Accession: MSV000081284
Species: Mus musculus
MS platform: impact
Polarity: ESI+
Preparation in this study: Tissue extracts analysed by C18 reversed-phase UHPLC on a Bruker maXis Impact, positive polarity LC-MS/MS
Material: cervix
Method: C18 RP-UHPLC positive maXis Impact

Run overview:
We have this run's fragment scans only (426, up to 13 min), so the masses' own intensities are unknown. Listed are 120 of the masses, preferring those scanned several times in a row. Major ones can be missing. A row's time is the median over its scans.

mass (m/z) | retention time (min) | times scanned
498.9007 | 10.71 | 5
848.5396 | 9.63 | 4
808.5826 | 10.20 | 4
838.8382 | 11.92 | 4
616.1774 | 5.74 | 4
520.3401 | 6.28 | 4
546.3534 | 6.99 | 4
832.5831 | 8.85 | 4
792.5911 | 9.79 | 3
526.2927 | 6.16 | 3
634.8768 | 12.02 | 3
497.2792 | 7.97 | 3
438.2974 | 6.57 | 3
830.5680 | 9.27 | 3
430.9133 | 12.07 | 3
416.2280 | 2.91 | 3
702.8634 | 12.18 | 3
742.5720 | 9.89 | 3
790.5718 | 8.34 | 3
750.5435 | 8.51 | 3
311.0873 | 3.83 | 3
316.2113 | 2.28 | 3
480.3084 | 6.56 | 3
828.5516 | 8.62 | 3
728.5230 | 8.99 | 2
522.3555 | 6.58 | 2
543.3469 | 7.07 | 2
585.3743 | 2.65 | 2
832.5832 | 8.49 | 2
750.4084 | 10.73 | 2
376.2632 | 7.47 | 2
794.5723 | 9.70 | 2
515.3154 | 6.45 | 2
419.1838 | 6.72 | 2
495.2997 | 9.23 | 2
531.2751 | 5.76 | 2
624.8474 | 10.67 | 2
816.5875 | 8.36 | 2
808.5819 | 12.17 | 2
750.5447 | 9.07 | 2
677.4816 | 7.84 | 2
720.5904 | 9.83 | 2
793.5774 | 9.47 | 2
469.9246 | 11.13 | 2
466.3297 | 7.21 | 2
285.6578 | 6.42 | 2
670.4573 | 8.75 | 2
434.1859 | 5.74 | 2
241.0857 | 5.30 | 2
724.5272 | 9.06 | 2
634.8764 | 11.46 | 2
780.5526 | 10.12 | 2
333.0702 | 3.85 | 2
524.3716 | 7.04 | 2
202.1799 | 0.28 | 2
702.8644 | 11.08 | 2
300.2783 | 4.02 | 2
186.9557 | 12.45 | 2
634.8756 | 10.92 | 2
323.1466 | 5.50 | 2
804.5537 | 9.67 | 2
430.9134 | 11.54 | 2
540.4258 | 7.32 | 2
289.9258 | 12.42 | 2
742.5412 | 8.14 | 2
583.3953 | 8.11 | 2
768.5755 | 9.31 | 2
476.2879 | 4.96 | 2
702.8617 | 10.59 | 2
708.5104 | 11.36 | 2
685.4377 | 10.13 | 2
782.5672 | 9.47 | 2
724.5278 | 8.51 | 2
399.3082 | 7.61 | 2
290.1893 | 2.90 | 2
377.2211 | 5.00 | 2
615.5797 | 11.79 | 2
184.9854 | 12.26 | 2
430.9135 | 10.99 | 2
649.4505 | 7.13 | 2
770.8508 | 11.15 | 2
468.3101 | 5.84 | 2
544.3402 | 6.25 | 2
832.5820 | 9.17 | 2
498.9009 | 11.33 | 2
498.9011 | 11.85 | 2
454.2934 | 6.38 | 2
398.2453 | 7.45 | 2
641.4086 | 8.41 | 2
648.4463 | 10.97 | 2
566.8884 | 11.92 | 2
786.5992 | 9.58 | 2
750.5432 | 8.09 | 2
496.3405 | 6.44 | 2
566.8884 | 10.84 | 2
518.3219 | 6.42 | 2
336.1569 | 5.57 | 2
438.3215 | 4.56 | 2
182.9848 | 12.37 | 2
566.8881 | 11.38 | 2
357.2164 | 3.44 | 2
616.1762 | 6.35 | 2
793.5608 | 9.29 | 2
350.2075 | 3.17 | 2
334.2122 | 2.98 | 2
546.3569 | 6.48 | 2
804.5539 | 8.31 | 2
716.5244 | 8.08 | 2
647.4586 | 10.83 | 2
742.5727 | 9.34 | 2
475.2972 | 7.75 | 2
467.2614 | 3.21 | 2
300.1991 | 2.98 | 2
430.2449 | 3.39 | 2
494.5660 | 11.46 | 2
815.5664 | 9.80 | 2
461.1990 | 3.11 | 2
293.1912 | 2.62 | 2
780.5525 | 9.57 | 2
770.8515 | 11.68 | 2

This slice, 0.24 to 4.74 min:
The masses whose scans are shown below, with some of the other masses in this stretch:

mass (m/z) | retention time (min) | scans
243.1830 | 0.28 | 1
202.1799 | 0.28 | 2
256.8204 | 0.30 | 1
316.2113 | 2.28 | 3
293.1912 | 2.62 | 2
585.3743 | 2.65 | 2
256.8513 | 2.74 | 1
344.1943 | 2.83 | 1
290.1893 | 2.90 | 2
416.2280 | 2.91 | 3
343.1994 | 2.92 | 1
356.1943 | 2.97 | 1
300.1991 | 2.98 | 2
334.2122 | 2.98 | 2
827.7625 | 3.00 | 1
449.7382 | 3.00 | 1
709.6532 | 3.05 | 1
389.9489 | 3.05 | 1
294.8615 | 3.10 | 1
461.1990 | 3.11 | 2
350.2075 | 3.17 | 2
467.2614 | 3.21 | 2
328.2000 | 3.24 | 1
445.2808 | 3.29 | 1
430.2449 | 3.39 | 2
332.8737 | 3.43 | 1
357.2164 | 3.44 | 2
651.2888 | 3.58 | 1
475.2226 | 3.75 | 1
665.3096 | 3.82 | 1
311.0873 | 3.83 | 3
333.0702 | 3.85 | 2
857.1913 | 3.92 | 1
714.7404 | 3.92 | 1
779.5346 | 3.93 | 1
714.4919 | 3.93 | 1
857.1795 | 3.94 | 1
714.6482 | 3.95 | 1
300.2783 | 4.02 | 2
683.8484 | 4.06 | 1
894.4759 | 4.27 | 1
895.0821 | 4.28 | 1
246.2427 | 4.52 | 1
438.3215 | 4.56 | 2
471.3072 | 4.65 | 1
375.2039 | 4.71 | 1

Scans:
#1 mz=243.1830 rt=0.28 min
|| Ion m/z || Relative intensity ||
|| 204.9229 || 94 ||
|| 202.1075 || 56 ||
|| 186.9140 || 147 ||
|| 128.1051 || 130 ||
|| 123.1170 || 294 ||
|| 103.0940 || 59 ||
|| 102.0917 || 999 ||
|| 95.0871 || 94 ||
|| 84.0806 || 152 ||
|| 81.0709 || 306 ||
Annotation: Small ions: 123.1170 C9H15+, 102.0917 C5H12NO+, 84.0806 C5H10N+. Commonly read as 84.0806 (lysine or pipecolate immonium), though other structures fit.

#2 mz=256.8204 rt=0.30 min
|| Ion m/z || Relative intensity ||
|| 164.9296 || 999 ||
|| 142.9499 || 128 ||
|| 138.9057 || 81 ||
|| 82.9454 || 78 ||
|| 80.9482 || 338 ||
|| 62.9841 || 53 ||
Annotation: Likely inorganic or metal-containing ion.

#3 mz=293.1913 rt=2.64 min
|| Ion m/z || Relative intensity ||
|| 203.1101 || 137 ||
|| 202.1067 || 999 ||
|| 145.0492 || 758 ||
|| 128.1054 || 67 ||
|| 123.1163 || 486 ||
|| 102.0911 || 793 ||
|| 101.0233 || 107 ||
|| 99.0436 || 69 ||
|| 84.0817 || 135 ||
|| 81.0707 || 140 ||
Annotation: Small ions: 123.1163 C9H15+, 81.0707 C6H9+.

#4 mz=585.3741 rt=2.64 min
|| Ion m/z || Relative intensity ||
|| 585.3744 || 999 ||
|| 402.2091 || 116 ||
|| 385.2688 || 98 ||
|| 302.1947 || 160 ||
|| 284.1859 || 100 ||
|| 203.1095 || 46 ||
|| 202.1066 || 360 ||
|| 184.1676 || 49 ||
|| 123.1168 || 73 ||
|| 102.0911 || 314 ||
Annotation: Ion C30H53N2O9+, likely [M+H]+ of C30H52N2O9; structure open.
Annotated peaks: 102.0911: C5H12NO+; 123.1168: C9H15+; 202.1066: C9H16NO4+; 284.1859: C15H26NO4+; 302.1947: C15H28NO5+; 385.2688: C20H37N2O5+; 585.3744: C30H53N2O9+ precursor

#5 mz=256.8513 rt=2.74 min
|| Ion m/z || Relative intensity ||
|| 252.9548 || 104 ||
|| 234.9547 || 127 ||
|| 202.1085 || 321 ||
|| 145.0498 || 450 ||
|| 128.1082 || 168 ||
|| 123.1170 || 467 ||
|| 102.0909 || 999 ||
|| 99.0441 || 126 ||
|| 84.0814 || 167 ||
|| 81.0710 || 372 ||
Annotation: Not annotated.

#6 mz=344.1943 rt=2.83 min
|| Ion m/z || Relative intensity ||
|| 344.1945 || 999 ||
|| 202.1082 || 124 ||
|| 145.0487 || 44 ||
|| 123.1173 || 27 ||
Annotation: Ion formula probably C17H27N3NaO3+. Another ion of the same compound would help confirm this.
Annotated peaks: 123.1173: C9H15+; 202.1082: C10H15N2NaO+•; 344.1945: C17H27N3NaO3+ precursor

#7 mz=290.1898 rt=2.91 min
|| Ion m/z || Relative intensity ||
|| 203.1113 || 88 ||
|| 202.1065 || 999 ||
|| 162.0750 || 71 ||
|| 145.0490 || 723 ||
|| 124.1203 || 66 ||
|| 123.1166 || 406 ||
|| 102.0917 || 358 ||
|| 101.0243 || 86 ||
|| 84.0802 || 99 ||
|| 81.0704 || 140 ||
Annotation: Small ions: 123.1166 C9H15+, 102.0917 C5H12NO+, 84.0802 C5H10N+, 81.0704 C6H9+.

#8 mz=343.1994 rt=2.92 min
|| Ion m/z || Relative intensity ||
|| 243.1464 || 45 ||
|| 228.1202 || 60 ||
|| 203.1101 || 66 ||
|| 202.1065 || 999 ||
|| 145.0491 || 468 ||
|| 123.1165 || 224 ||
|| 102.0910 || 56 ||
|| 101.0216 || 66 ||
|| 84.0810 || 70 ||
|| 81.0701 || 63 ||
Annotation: Small ions: 123.1165 C9H15+, 84.0810 C5H10N+, 81.0701 C6H9+.

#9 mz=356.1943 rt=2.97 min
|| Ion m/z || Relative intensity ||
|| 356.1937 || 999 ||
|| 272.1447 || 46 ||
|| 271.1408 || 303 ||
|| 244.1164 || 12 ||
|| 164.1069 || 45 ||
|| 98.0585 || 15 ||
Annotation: Ion C18H27N3NaO3+, likely [M+Na]+ of C18H27N3O3; structure open. Another ion of the same compound would help confirm this.
Annotated peaks: 98.0585: C3H9NNaO+; 164.1069: C10H14NO+; 271.1408: C14H20N2NaO2+ (loss of C4H7NO); 356.1937: C18H27N3NaO3+ precursor

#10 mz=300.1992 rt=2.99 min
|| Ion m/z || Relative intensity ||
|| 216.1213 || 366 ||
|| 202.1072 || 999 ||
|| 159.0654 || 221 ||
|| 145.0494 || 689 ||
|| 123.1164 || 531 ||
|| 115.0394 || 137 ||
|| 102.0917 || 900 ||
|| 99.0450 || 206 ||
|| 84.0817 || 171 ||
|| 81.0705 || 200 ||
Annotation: Probably not a sample metabolite as such: magnesium adduct ion, MgC12H31NO4Na+.

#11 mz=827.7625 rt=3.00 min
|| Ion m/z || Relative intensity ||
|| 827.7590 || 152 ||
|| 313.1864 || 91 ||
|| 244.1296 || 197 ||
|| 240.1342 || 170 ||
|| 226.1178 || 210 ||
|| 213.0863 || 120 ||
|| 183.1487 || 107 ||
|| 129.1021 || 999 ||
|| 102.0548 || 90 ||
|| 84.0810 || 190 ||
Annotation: Small ions: 102.0548 C4H8NO2+, 84.0810 C5H10N+. Commonly read as 84.0810 (lysine or pipecolate immonium), though other structures fit.

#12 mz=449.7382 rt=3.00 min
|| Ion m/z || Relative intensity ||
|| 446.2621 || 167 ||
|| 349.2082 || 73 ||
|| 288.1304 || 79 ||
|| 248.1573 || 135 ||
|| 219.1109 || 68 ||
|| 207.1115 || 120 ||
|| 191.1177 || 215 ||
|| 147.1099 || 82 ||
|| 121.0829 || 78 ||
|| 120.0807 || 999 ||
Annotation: Small ions: 120.0807 C8H10N+. Commonly read as 120.0807 (phenylalanine immonium), though other structures fit.

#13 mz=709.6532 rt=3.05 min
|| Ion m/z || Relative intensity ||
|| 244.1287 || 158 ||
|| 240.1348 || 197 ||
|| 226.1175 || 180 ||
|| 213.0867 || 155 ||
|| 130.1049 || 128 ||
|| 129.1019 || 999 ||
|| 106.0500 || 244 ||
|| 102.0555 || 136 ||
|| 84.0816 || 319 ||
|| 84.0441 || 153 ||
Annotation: Small ions: 106.0500 C3H8NO3+, 102.0555 C4H8NO2+, 84.0816 C5H10N+, 84.0441 C4H6NO+. Commonly read as 84.0816 (lysine or pipecolate immonium), 84.0441 (glutamate or glutamine fragment), though other structures fit.

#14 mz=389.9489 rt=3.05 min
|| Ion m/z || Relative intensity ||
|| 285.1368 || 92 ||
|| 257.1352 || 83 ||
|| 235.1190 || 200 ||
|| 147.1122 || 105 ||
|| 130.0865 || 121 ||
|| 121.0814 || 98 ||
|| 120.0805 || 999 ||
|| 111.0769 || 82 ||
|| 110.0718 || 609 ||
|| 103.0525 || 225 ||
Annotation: Small ions: 147.1122 C6H15N2O2+, 130.0865 C6H12NO2+, 120.0805 C8H10N+. Commonly read as 120.0805 (phenylalanine immonium), though other structures fit.

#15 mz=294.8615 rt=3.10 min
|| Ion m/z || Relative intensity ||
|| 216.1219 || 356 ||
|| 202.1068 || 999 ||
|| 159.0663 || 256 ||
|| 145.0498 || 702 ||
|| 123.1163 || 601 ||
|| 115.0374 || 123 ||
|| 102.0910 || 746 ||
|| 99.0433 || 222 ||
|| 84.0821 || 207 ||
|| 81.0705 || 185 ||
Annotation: Small ions: 81.0705 C6H9+.

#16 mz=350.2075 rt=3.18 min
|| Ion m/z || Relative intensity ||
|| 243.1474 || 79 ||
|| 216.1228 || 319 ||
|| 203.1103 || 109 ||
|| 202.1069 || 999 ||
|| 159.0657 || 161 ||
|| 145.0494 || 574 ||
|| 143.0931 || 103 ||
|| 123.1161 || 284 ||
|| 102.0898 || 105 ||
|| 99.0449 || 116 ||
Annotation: Ion C18H28N3O4+, likely [M+H]+ of C18H27N3O4; structure open. A better scan would help confirm this.
Chance of each structure for C18H27N3O4 [M+H]+: Leu-Ala-Phe, CC(C)CC(N)C(=O)NC(C)C(=O)NC(Cc1ccccc1)C(=O)O (6%); Phe-Ala-Ile, CCC(C)C(NC(=O)C(C)NC(=O)C(N)Cc1ccccc1)C(=O)O (6%); Phe-Ile-Ala, CCC(C)C(NC(=O)C(N)Cc1ccccc1)C(=O)NC(C)C(=O)O (4%); Ala-Phe-Leu, CC(C)CC(NC(=O)C(Cc1ccccc1)NC(=O)C(C)N)C(=O)O (4%); Phe-Leu-Ala, CC(C)CC(NC(=O)C(N)Cc1ccccc1)C(=O)NC(C)C(=O)O (4%); none of these (76%)
Annotated peaks: 99.0449: C5H7O2+; 123.1161: C9H15+; 145.0494: C6H9O4+; 159.0657: C7H11O4+; 202.1069: C9H16NO4+; 216.1228: C10H18NO4+

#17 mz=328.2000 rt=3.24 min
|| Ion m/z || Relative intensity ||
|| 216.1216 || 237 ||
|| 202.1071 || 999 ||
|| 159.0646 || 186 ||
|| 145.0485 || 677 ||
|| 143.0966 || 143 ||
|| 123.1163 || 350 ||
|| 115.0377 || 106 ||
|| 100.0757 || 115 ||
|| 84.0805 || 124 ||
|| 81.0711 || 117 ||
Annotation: Small ions: 123.1163 C9H15+, 100.0757 C5H10NO+, 84.0805 C5H10N+.

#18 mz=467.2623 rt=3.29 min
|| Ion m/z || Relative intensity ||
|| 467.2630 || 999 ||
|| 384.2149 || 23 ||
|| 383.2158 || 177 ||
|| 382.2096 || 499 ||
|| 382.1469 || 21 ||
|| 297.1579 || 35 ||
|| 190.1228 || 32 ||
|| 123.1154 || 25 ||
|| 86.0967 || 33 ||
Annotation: Ion formula probably C24H36N4NaO4+.
Chance of each structure for C24H36N4O4 [M+Na]+: CCCNC(=O)N(C)CC1Oc2ncc(C3=CCCC3)cc2C(=O)N(C(C)CO)CC1C (7%); CC(C)NC(=O)N1CCC(CC(=O)O)C(CCN2CC3CC(C2)c2cccc(=O)n2C3)C1 (4%); none of these (89%)
Annotated peaks: 86.0967: C5H12N+; 190.1228: C12H16NO+; 382.2096: C20H29N3NaO3+ (loss of C4H7NO); 467.2630: C24H36N4NaO4+ precursor

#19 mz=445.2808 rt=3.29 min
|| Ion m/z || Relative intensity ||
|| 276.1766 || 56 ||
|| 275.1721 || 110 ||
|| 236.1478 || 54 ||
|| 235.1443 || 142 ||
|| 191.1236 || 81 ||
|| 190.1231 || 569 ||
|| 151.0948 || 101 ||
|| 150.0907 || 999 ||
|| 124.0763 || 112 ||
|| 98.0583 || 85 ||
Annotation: Ion formula probably C24H37N4O4+. Another ion of the same compound would help confirm this.
Annotated peaks: 124.0763: C7H10NO+; 150.0907: C9H12NO+; 190.1231: C12H16NO+; 235.1443: C13H19N2O2+; 275.1721: C11H23N4O4+

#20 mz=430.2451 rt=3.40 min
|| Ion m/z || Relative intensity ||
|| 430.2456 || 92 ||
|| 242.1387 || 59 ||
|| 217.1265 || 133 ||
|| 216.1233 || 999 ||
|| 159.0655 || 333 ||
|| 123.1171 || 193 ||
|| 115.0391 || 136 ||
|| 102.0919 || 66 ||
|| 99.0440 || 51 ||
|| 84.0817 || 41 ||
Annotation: Likely COC(=O)CCC(=O)OCCN1C(C)(C)CC(OC(=O)CCC(=O)OC)CC1(C)C (C21H35NO8, [M+H]+). Likely class: Carboxylic acids and derivatives.
Chance of each structure for C21H35NO8 [M+H]+: COC(=O)CCC(=O)OCCN1C(C)(C)CC(OC(=O)CCC(=O)OC)CC1(C)C (78%); none of these (22%)
Annotated peaks: 84.0817: C5H10N+ tetrahydropyridinium (piperidine type); 99.0440: C5H7O2+; 102.0919: C5H12NO+; 115.0391: C5H7O3+ from *C(=O)CCC(=O)OC; 123.1171: C9H15+; 159.0655: C7H11O4+ from *CCOC(=O)CCC(=O)OC; 216.1233: C10H18NO4+; 242.1387: C12H20NO4+; 430.2456: C21H36NO8+ precursor

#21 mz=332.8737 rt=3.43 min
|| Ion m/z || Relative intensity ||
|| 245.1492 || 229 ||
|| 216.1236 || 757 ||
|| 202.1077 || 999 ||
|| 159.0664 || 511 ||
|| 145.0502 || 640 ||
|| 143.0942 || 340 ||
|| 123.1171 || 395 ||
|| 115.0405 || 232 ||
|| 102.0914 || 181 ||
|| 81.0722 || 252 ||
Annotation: Small ions: 123.1171 C9H15+, 102.0914 C5H12NO+.

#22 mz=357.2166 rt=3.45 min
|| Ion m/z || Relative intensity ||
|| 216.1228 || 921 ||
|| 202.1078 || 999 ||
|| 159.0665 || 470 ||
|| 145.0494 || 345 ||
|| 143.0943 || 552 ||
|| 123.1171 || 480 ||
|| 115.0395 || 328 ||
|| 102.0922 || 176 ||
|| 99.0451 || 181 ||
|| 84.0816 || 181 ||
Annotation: Probably not a sample metabolite as such: magnesium adduct ion, MgC17H34N2O2Cl+.

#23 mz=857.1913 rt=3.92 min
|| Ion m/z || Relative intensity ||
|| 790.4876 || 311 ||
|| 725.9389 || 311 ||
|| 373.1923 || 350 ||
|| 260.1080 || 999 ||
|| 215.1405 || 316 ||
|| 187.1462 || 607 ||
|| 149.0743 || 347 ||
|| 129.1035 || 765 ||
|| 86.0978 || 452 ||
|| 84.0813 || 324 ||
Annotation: Small ions: 84.0813 C5H10N+. Commonly read as 84.0813 (lysine or pipecolate immonium), though other structures fit.

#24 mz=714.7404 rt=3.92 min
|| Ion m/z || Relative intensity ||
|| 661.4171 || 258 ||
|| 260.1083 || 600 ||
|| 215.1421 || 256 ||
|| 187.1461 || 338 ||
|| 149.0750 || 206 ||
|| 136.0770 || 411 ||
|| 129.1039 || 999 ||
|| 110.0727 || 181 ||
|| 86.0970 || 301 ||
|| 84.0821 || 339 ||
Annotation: Small ions: 86.0970 C5H12N+. Commonly read as 86.0970 (leucine or isoleucine immonium), though other structures fit.

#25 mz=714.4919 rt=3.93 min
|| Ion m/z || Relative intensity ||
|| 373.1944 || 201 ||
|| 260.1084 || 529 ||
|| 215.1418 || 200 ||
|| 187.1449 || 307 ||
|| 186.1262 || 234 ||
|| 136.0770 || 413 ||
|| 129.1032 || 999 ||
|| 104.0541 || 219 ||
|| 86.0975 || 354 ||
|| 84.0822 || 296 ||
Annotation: Not annotated.

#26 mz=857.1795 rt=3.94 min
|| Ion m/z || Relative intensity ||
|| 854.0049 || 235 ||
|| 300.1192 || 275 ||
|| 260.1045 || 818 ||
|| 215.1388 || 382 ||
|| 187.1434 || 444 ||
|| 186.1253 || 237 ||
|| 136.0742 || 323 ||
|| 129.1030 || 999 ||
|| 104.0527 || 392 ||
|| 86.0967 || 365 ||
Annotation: Small ions: 129.1030 C6H13N2O+, 86.0967 C5H12N+. Commonly read as 86.0967 (leucine or isoleucine immonium), though other structures fit.

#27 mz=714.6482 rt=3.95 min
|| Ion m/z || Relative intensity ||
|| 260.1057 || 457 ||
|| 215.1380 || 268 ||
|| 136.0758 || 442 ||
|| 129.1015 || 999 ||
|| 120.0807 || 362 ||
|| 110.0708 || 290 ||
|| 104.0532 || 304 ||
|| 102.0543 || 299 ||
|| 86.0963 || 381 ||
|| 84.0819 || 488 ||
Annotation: Small ions: 136.0758 C8H10NO+, 120.0807 C8H10N+, 110.0708 C5H8N3+, 102.0543 C4H8NO2+, 86.0963 C5H12N+. Commonly read as 136.0758 (tyrosine immonium), 120.0807 (phenylalanine immonium), 110.0708 (histidine immonium), though other structures fit.

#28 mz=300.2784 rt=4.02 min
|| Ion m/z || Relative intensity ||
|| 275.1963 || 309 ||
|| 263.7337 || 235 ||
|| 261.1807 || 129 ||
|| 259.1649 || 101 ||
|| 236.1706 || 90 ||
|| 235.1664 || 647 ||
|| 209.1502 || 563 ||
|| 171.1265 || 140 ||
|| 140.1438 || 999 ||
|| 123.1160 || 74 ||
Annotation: Unknown.

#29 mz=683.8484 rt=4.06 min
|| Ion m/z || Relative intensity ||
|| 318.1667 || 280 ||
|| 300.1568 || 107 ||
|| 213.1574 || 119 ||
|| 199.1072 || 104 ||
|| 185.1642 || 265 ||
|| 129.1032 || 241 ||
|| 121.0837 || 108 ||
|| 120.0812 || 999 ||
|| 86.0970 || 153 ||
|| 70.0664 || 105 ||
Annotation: Small ions: 120.0812 C8H10N+, 86.0970 C5H12N+. Commonly read as 120.0812 (phenylalanine immonium), 86.0970 (leucine or isoleucine immonium), though other structures fit.

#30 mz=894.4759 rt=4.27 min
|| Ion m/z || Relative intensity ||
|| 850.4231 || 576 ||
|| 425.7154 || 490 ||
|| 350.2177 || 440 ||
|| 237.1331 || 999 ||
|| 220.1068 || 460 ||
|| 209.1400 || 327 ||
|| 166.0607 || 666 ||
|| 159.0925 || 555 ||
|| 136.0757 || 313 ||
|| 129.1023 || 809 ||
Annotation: Small ions: 136.0757 C8H10NO+, 129.1023 C6H13N2O+. Commonly read as 136.0757 (tyrosine immonium), though other structures fit.

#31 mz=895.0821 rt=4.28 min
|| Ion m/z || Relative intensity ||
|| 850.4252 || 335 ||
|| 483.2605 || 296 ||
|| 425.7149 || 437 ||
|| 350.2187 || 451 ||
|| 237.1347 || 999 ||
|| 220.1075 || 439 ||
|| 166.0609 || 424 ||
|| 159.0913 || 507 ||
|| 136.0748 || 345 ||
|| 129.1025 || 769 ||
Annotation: Small ions: 159.0913 C10H11N2+, 129.1025 C6H13N2O+. Commonly read as 159.0913 (tryptophan immonium), though other structures fit.

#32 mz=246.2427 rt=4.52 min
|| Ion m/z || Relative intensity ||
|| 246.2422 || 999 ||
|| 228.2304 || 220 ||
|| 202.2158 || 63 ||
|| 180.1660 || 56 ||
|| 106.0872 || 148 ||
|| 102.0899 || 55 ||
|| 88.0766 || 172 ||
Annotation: Composition C14H32NO2+; not identified further. A better scan would help confirm this.

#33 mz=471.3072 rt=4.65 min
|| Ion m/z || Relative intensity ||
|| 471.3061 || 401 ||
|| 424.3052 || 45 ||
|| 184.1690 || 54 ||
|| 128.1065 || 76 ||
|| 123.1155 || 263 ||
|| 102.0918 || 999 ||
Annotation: Ion C24H43N2O7+, likely [M+H]+ of C24H42N2O7; structure open.
Annotated peaks: 102.0918: C5H12NO+; 128.1065: C7H14NO+; 184.1690: C11H22NO+; 471.3061: C24H43N2O7+ precursor

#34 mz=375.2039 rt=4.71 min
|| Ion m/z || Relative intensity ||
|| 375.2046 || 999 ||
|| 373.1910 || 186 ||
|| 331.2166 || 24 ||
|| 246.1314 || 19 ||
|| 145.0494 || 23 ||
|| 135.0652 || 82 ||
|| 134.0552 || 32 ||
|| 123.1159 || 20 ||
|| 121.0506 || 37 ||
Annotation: Composition C22H28N2NaO2+; not identified further. Another ion of the same compound would help confirm this.

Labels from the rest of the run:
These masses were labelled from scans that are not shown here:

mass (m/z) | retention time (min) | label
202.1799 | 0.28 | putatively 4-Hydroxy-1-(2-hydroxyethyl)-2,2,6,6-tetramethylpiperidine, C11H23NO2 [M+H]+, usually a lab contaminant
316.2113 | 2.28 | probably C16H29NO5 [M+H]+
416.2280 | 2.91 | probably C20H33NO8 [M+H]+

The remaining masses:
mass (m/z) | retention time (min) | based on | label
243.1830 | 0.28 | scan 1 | not assigned
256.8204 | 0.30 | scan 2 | probably an inorganic or metal-containing ion
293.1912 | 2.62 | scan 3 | not assigned
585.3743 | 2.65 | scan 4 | probably C30H52N2O9 [M+H]+
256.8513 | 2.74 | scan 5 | not assigned
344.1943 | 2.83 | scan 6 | tentatively C17H27N3NaO3+
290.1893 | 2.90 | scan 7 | not assigned
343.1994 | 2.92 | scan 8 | not assigned
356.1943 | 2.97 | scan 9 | probably C18H27N3O3 [M+Na]+
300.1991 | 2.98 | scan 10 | probably a magnesium adduct ion
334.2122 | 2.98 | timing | probably [M+H]+ of the molecule that gives 356.1943 (C18H27N3O3)
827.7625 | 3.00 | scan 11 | not assigned
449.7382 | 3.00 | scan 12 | not assigned
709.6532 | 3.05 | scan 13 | not assigned
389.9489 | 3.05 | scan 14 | not assigned
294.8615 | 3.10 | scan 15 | not assigned
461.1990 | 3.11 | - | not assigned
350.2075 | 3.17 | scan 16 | probably C18H27N3O4 [M+H]+
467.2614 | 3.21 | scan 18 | tentatively C24H36N4NaO4+
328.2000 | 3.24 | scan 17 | not assigned
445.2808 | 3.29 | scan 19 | tentatively C24H37N4O4+
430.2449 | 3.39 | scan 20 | likely COC(=O)CCC(=O)OCCN1C(C)(C)CC(OC(=O)CCC(=O)OC)CC1(C)C, C21H35NO8 [M+H]+, usually a lab contaminant
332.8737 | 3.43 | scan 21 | not assigned
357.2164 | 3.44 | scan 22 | probably a magnesium adduct ion
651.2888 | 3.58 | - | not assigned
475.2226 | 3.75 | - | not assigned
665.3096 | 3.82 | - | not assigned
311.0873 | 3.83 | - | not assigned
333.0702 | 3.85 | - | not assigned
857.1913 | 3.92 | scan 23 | not assigned
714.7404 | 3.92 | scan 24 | not assigned
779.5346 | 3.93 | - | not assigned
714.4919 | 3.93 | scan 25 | not assigned
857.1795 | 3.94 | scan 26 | not assigned
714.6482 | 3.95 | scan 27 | not assigned
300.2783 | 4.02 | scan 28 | not assigned
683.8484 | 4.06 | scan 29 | not assigned
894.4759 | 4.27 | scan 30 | not assigned
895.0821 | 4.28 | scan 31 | not assigned
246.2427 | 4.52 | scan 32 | probably C14H32NO2+
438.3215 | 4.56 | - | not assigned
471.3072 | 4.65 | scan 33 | probably C24H42N2O7 [M+H]+
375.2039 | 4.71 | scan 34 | probably C22H28N2NaO2+

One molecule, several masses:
- At 2.97 min, 2 masses probably come from one molecule, C18H27N3O3: 356.1943 [M+Na]+ and 334.2122 [M+H]+.